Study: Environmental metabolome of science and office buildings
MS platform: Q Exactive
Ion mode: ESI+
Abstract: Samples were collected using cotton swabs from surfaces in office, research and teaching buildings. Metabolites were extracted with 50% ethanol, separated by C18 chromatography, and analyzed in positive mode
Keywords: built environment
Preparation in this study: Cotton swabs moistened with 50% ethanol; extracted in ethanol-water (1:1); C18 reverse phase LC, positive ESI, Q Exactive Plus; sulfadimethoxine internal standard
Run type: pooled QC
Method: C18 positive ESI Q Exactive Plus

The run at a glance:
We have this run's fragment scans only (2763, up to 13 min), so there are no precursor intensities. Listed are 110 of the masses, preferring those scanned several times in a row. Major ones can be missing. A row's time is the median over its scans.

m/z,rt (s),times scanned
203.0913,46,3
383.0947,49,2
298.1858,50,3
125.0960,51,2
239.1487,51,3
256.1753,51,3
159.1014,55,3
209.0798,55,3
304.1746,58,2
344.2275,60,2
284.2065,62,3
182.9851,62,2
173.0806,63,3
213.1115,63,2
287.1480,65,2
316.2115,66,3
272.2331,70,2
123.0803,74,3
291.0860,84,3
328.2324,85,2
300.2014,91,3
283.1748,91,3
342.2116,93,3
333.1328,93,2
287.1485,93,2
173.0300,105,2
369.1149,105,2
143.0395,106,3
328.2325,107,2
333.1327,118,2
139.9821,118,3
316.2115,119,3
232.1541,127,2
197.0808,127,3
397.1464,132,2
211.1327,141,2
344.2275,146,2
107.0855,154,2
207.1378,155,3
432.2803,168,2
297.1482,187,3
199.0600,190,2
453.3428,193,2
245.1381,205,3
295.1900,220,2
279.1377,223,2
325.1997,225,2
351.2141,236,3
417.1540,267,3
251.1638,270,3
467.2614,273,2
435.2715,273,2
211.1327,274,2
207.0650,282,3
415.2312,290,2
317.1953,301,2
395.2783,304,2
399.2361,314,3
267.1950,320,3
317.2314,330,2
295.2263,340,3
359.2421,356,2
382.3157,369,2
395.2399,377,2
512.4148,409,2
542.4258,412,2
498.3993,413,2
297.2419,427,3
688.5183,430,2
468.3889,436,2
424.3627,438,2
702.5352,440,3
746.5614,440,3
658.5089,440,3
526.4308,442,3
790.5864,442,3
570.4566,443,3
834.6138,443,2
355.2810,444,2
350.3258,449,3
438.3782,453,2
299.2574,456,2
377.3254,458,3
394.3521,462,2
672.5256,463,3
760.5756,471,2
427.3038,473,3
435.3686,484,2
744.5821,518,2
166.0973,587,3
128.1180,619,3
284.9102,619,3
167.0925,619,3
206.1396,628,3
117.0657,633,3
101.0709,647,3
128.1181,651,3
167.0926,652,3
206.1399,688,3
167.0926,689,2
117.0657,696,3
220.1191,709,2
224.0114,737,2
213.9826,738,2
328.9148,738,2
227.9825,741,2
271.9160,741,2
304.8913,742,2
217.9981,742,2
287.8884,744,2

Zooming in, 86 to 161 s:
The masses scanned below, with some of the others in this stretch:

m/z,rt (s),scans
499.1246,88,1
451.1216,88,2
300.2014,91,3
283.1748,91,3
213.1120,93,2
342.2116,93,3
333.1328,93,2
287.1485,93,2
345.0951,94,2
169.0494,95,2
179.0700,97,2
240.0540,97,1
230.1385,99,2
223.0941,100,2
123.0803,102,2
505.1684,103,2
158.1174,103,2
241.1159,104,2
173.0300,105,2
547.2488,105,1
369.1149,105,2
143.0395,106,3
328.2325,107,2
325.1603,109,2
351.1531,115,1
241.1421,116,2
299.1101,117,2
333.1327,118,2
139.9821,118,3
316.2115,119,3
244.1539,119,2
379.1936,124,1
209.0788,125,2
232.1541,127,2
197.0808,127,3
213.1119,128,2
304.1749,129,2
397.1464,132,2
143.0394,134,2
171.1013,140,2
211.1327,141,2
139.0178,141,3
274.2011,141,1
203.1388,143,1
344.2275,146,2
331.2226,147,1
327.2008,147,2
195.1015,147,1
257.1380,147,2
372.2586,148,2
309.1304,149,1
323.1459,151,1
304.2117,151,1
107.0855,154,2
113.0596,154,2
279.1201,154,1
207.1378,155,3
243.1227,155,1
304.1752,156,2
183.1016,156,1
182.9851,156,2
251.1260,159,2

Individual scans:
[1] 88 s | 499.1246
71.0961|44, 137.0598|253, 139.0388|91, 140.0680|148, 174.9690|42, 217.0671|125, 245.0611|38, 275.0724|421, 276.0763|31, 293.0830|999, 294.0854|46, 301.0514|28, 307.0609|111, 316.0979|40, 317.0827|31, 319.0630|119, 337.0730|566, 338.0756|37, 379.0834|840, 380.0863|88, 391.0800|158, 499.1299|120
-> Mass differences fit C6H10O5 to 337.0730. Low-mass fragments fit 139.0388 C7H7O3+, 137.0598 C8H9O2+. Formula: undetermined. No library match.

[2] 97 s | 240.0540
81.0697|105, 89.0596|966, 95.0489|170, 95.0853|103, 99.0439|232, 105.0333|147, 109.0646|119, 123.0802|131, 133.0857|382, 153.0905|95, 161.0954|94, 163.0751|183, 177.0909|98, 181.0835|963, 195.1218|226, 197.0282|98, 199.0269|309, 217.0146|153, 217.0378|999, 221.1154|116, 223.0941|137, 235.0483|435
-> Low-mass fragments fit 133.0857 C6H13O3+, 123.0802 C8H11O+, 109.0646 C7H9O+, 99.0439 C5H7O2+, 95.0853 C7H11+, 95.0489 C6H7O+, 89.0596 C4H9O2+, 81.0697 C6H9+. Formula: undetermined. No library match.

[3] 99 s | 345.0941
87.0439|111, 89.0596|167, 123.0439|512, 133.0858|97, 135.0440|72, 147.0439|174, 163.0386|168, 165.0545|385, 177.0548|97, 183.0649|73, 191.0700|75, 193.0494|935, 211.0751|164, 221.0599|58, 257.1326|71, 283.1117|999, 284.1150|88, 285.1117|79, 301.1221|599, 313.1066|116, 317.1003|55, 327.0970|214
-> Low-mass fragments fit 133.0858 C6H13O3+, 123.0439 C7H7O2+, 89.0596 C4H9O2+, 87.0439 C4H7O2+. Formula: undetermined. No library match.

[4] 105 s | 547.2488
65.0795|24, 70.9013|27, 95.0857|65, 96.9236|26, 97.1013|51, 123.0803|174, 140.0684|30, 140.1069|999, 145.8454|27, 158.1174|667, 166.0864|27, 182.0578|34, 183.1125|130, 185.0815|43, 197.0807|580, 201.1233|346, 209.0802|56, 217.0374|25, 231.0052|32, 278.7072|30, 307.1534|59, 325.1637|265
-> Tentative formulas, best first: C24H39N2O12+, score 0.68. If C24H39N2O12+: assigned ions: 325.1637 C17H25O6+, 307.1534 C17H23O5+, 209.0802 C11H13O4+, 201.1233 C9H17N2O3+, 197.0807 C10H13O4+, 185.0815 C9H13O4+, 183.1125 C9H15N2O2+, 158.1174 C8H16NO2+, 140.1069 C8H14NO+, 123.0803 C8H11O+, 97.1013 C7H13+, 95.0857 C7H11+. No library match.

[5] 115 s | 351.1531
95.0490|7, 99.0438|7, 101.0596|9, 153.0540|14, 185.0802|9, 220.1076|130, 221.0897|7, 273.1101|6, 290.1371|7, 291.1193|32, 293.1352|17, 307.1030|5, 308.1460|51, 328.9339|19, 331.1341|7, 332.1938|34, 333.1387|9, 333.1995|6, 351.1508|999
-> Low-mass fragments fit 153.0540 C8H9O3+, 101.0596 C5H9O2+, 99.0438 C5H7O2+, 95.0490 C6H7O+. Formula: undetermined. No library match.

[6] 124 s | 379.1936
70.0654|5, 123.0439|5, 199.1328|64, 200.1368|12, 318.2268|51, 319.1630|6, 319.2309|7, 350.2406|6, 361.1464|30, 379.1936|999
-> The ion is C15H32NaO9+. This ion alone may not settle the call.

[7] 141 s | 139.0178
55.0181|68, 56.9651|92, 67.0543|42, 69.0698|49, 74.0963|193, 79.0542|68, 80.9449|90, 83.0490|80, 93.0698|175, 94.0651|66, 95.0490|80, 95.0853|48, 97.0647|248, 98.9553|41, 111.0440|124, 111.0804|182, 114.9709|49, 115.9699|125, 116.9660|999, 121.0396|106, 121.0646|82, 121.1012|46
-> Formula: undetermined. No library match.

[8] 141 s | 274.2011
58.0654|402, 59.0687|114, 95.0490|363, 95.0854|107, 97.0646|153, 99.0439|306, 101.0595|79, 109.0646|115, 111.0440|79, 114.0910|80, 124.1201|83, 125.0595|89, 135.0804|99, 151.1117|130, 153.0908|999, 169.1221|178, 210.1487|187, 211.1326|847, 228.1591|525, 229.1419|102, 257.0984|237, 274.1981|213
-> Ion formula probably C14H28NO4+. A better scan would help confirm this.
Peak assignments:
- 95.0490: C6H7O+
- 95.0854: C7H11+
- 97.0646: C6H9O+
- 99.0439: C5H7O2+
- 101.0595: C5H9O2+
- 109.0646: C7H9O+
- 111.0440: C6H7O2+
- 125.0595: C7H9O2+
- 135.0804: C9H11O+
- 169.1221: C10H17O2+
- 210.1487: C12H20NO2+
- 211.1326: C12H19O3+
- 228.1591: C12H22NO3+ (loss of C2H6O)
- 274.1981: precursor

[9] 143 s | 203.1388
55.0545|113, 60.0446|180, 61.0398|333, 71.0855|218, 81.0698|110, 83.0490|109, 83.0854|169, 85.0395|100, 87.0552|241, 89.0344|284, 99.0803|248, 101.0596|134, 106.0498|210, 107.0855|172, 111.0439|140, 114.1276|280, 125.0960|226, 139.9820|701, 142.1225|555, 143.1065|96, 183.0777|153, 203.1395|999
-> Ion formula probably C9H19N2O3+.
Peak assignments:
- 55.0545: C4H7+
- 60.0446: C2H6NO+
- 71.0855: C5H11+
- 81.0698: C6H9+
- 83.0490: C5H7O+
- 83.0854: C6H11+
- 85.0395: C3H5N2O+
- 87.0552: C3H7N2O+
- 89.0344: C2H5N2O2+
- 99.0803: C6H11O+
- 101.0596: C5H9O2+
- 106.0498: C3H8NO3+ (loss of C6H11N)
- 107.0855: C8H11+
- 111.0439: C6H7O2+
- 114.1276: C7H16N+ (loss of C2H3NO3)
- 125.0960: C8H13O+ (loss of CH6N2O2)
- 142.1225: C8H16NO+ (loss of CH3NO2)
- 143.1065: C8H15O2+ (loss of CH4N2O)
- 203.1395: precursor

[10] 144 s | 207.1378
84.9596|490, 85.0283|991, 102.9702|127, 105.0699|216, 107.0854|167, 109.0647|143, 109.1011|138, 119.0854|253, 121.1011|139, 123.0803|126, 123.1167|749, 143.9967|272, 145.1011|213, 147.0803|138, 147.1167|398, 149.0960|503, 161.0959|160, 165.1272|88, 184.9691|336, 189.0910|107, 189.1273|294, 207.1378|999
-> C13H19O2+; most likely C13H18O2 as [M+H]+. No structure assigned.
Peak assignments:
- 85.0283: C4H5O2+
- 105.0699: C8H9+
- 107.0854: C8H11+
- 109.0647: C7H9O+ (loss of C6H10O)
- 109.1011: C8H13+ (loss of C5H6O2)
- 119.0854: C9H11+ (loss of C4H8O2)
- 121.1011: C9H13+ (loss of C4H6O2)
- 123.0803: C8H11O+ (loss of C5H8O)
- 123.1167: C9H15+ (loss of C4H4O2)
- 145.1011: C11H13+ (loss of C2H6O2)
- 147.0803: C10H11O+ (loss of C3H8O)
- 147.1167: C11H15+ (loss of C2H4O2)
- 149.0960: C10H13O+ (loss of C3H6O)
- 161.0959: C11H13O+ (loss of C2H6O)
- 165.1272: C11H17O+ (loss of C2H2O)
- 189.1273: C13H17O+ (loss of H2O)
- 207.1378: precursor

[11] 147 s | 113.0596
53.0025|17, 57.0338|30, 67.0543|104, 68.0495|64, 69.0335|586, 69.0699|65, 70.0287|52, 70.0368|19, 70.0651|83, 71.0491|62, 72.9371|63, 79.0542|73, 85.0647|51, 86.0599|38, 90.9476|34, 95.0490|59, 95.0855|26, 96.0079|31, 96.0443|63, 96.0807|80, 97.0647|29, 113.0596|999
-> Mass differences fit H2O to 95.0490, C2H2O to 71.0491, CO2 to 69.0699, CH2O2 to 67.0543. Low-mass fragments fit 95.0490 C6H7O+, 85.0647 C5H9O+, 79.0542 C6H7+, 71.0491 C4H7O+, 70.0287 C3H4NO+, 69.0699 C5H9+, 69.0335 C4H5O+, 68.0495 C4H6N+, 67.0543 C5H7+, 57.0338 C3H5O+. Formula: undetermined. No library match.

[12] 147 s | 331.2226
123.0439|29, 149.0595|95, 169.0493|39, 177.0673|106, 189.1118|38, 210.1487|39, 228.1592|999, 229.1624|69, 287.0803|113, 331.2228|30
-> Tentative formulas, best first: C16H31N2O5+, score 0.37. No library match.

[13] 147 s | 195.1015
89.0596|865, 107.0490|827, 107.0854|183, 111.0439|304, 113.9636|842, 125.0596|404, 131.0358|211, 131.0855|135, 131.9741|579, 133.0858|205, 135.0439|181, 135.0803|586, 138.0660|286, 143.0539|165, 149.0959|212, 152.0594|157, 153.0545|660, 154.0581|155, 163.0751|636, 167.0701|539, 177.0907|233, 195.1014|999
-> C11H15O3+; most likely C11H14O3 as [M+H]+. No structure assigned.
Peak assignments:
- 107.0490: C7H7O+ (loss of C4H8O2)
- 107.0854: C8H11+ (loss of C3H4O3)
- 111.0439: C6H7O2+ (loss of C5H8O)
- 125.0596: C7H9O2+ (loss of C4H6O)
- 131.0855: C10H11+ (loss of CH2O2 + H2O)
- 135.0439: C8H7O2+ (loss of C3H8O)
- 135.0803: C9H11O+ (loss of C2H4O2)
- 149.0959: C10H13O+ (loss of CH2O2)
- 153.0545: C8H9O3+ (loss of C3H6)
- 163.0751: C10H11O2+ (loss of CH4O)
- 167.0701: C9H11O3+ (loss of C2H4)
- 177.0907: C11H13O2+ (loss of H2O)
- 195.1014: precursor

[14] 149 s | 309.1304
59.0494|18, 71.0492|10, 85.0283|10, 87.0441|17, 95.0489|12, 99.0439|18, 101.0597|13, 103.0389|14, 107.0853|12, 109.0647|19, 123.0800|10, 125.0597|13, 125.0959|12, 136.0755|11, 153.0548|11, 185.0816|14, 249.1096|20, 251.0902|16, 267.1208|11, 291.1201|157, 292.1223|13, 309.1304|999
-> Ion formula probably C14H22NaO6+.
Peak assignments:
- 59.0494: C3H7O+
- 71.0492: C4H7O+
- 85.0283: C4H5O2+
- 87.0441: C4H7O2+
- 95.0489: C6H7O+
- 99.0439: C5H7O2+
- 101.0597: C5H9O2+
- 103.0389: C4H7O3+
- 107.0853: C8H11+
- 109.0647: C7H9O+
- 123.0800: C8H11O+
- 125.0597: C7H9O2+
- 125.0959: C8H13O+
- 153.0548: C8H9O3+
- 249.1096: C12H18NaO4+ (loss of C2H4O2)
- 267.1208: C12H20NaO5+ (loss of C2H2O)
- 291.1201: C14H20NaO5+ (loss of H2O)
- 309.1304: precursor

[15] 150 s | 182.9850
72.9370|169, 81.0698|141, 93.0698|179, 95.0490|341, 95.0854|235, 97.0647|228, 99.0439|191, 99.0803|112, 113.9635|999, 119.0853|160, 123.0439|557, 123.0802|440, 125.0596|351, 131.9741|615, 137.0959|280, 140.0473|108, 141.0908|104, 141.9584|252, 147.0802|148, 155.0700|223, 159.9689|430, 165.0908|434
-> Reads as iron adduct ion (FeC5H7N2O2+). A better scan would help confirm this.

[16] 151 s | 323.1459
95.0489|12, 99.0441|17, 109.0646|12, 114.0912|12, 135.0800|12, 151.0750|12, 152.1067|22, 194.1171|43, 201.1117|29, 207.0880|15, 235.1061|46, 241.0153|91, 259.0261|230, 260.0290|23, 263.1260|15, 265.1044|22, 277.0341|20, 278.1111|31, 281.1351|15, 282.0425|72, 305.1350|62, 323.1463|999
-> Ion formula probably C15H24NaO6+. A better scan would help confirm this.

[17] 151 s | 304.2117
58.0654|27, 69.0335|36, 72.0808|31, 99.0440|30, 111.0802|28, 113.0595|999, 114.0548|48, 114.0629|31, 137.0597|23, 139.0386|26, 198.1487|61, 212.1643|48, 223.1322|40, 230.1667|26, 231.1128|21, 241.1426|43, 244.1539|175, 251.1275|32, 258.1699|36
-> C15H30NO5+; most likely C15H26O5 as [M+NH4]+. No structure assigned.
Peak assignments:
- 113.0595: C6H9O2+
- 198.1487: C11H20NO2+
- 212.1643: C12H22NO2+ (loss of C3H8O3)
- 223.1322: C13H19O3+
- 241.1426: C13H21O4+
- 244.1539: C12H22NO4+ (loss of C3H8O)

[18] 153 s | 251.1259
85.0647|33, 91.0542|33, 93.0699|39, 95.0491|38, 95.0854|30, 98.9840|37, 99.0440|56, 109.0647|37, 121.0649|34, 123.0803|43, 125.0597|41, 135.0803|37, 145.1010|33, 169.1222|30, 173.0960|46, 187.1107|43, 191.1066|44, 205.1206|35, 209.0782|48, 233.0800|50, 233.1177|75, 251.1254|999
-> Mass differences fit C3H6 to 209.0782, CH2O2 to 205.1206, CH2O2 + H2O to 187.1107. Low-mass fragments fit 169.1222 C10H17O2+, 145.1010 C11H13+, 135.0803 C9H11O+, 125.0597 C7H9O2+, 123.0803 C8H11O+, 121.0649 C8H9O+, 109.0647 C7H9O+, 99.0440 C5H7O2+, 95.0854 C7H11+, 95.0491 C6H7O+, 93.0699 C7H9+, 91.0542 C7H7+, 85.0647 C5H9O+. Formula: undetermined. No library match.

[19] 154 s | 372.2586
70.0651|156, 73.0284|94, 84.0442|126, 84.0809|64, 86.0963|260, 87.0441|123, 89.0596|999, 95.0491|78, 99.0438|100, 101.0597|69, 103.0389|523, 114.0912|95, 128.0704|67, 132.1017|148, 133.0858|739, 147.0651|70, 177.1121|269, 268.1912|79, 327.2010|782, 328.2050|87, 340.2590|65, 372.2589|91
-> Ion formula probably C16H38NO8+.
Peak assignments:
- 73.0284: C3H5O2+
- 87.0441: C4H7O2+
- 89.0596: C4H9O2+
- 95.0491: C6H7O+
- 99.0438: C5H7O2+
- 101.0597: C5H9O2+
- 103.0389: C4H7O3+
- 133.0858: C6H13O3+
- 147.0651: C6H11O4+
- 177.1121: C8H17O4+
- 268.1912: C15H26NO3+
- 327.2010: C14H31O8+ (loss of C2H7N)
- 372.2589: precursor

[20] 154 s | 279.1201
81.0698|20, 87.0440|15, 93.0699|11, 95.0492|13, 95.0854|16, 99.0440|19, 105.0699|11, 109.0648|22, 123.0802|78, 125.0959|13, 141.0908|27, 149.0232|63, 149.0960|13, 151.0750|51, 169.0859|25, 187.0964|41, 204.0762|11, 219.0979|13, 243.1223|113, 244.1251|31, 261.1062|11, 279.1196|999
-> C13H20NaO5+; most likely C13H20O5 as [M+Na]+. No structure assigned.
Peak assignments:
- 81.0698: C6H9+
- 87.0440: C4H7O2+
- 93.0699: C7H9+
- 95.0492: C6H7O+
- 95.0854: C7H11+
- 99.0440: C5H7O2+
- 105.0699: C8H9+
- 109.0648: C7H9O+
- 123.0802: C8H11O+
- 125.0959: C8H13O+
- 141.0908: C8H13O2+
- 149.0232: C8H5O3+
- 149.0960: C10H13O+
- 151.0750: C9H11O2+
- 169.0859: C9H13O3+
- 187.0964: C9H15O4+ (loss of C4H5NaO)
- 243.1223: C12H19O5+ (loss of CHNa)
- 279.1196: precursor

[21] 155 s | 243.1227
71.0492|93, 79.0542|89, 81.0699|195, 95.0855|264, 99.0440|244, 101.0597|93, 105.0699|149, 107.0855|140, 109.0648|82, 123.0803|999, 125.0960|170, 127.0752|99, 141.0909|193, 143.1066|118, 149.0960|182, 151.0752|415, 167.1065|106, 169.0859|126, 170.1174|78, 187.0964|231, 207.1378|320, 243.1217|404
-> C12H19O5+; most likely C12H18O5 as [M+H]+. No structure assigned.
Peak assignments:
- 71.0492: C4H7O+
- 79.0542: C6H7+
- 81.0699: C6H9+
- 95.0855: C7H11+
- 99.0440: C5H7O2+
- 101.0597: C5H9O2+
- 105.0699: C8H9+
- 107.0855: C8H11+
- 109.0648: C7H9O+
- 123.0803: C8H11O+
- 125.0960: C8H13O+
- 127.0752: C7H11O2+
- 141.0909: C8H13O2+
- 143.1066: C8H15O2+
- 149.0960: C10H13O+ (loss of C2H6O4)
- 151.0752: C9H11O2+ (loss of C3H8O3)
- 167.1065: C10H15O2+ (loss of C2H4O3)
- 169.0859: C9H13O3+ (loss of C3H6O2)
- 187.0964: C9H15O4+ (loss of C3H4O)
- 243.1217: precursor

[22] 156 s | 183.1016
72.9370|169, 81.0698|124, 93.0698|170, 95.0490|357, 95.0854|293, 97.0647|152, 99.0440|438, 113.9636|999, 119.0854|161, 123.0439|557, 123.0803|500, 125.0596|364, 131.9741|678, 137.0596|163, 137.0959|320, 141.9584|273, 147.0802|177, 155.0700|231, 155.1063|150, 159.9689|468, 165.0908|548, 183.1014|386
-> C10H15O3+; most likely C10H14O3 as [M+H]+. No structure assigned.
Peak assignments:
- 81.0698: C6H9+
- 93.0698: C7H9+ (loss of C3H6O3)
- 95.0490: C6H7O+ (loss of C4H8O2)
- 95.0854: C7H11+ (loss of C3H4O3)
- 97.0647: C6H9O+ (loss of C4H6O2)
- 99.0440: C5H7O2+ (loss of C5H8O)
- 119.0854: C9H11+ (loss of CH2O2 + H2O)
- 123.0439: C7H7O2+ (loss of C3H8O)
- 123.0803: C8H11O+ (loss of C2H4O2)
- 125.0596: C7H9O2+ (loss of C3H6O)
- 137.0596: C8H9O2+ (loss of C2H6O)
- 137.0959: C9H13O+ (loss of CH2O2)
- 147.0802: C10H11O+ (loss of 2 H2O)
- 155.0700: C8H11O3+ (loss of C2H4)
- 155.1063: C9H15O2+ (loss of CO)
- 165.0908: C10H13O2+ (loss of H2O)
- 183.1014: precursor

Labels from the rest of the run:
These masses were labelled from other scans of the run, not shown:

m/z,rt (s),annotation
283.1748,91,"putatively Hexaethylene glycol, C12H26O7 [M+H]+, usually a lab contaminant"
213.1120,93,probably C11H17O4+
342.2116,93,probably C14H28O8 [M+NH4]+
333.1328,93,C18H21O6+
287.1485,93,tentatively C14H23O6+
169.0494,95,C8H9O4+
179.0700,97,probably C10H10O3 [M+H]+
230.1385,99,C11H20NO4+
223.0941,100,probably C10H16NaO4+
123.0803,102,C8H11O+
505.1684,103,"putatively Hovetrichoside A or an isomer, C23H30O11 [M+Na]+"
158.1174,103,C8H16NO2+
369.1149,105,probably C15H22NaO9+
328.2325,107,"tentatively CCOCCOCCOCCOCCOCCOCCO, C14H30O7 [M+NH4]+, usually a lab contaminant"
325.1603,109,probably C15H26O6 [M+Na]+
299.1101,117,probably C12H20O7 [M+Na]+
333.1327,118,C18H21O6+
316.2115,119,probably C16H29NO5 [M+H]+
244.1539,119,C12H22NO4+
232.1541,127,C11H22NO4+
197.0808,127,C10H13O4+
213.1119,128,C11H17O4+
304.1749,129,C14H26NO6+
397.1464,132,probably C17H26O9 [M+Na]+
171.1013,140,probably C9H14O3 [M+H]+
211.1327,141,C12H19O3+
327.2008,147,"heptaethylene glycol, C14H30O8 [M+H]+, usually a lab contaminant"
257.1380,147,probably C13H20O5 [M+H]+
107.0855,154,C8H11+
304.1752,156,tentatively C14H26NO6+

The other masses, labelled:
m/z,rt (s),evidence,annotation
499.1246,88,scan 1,unassigned
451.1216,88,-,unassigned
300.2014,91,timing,"probably [M+NH4]+ of the molecule that gives 283.1748 (putatively Hexaethylene glycol), usually a lab contaminant"
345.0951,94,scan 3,unassigned
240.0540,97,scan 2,unassigned
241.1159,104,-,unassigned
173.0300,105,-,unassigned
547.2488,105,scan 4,unassigned
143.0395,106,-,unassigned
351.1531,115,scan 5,unassigned
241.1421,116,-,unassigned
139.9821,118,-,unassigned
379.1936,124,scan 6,probably C15H32NaO9+
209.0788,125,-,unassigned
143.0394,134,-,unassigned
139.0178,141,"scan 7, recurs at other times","unassigned (perhaps background, or a peak's tail)"
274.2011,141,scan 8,tentatively C14H28NO4+
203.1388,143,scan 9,tentatively C9H19N2O3+
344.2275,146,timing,"probably [M+NH4]+ of the molecule that gives 327.2008 (heptaethylene glycol), usually a lab contaminant"
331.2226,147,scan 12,unassigned
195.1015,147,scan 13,probably C11H14O3 [M+H]+
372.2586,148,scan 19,tentatively C16H38NO8+
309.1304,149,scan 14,tentatively C14H22NaO6+
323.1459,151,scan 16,tentatively C15H24NaO6+
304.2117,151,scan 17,probably C15H26O5 [M+NH4]+
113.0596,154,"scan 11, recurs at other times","unassigned (perhaps background, or a peak's tail)"
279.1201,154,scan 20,probably C13H20O5 [M+Na]+
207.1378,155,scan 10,probably C13H18O2 [M+H]+
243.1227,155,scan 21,probably C12H18O5 [M+H]+
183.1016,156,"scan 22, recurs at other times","probably C10H14O3 [M+H]+ (perhaps background, or a peak's tail)"
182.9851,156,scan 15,probably an iron adduct ion
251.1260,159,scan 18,unassigned

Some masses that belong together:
- At 91 s, 2 masses probably come from one molecule, putatively Hexaethylene glycol (C12H26O7), usually a lab contaminant: 283.1748 [M+H]+ and 300.2014 [M+NH4]+.
- At 147 s, 2 masses probably come from one molecule, heptaethylene glycol (C14H30O8), usually a lab contaminant: 327.2008 [M+H]+ and 344.2275 [M+NH4]+.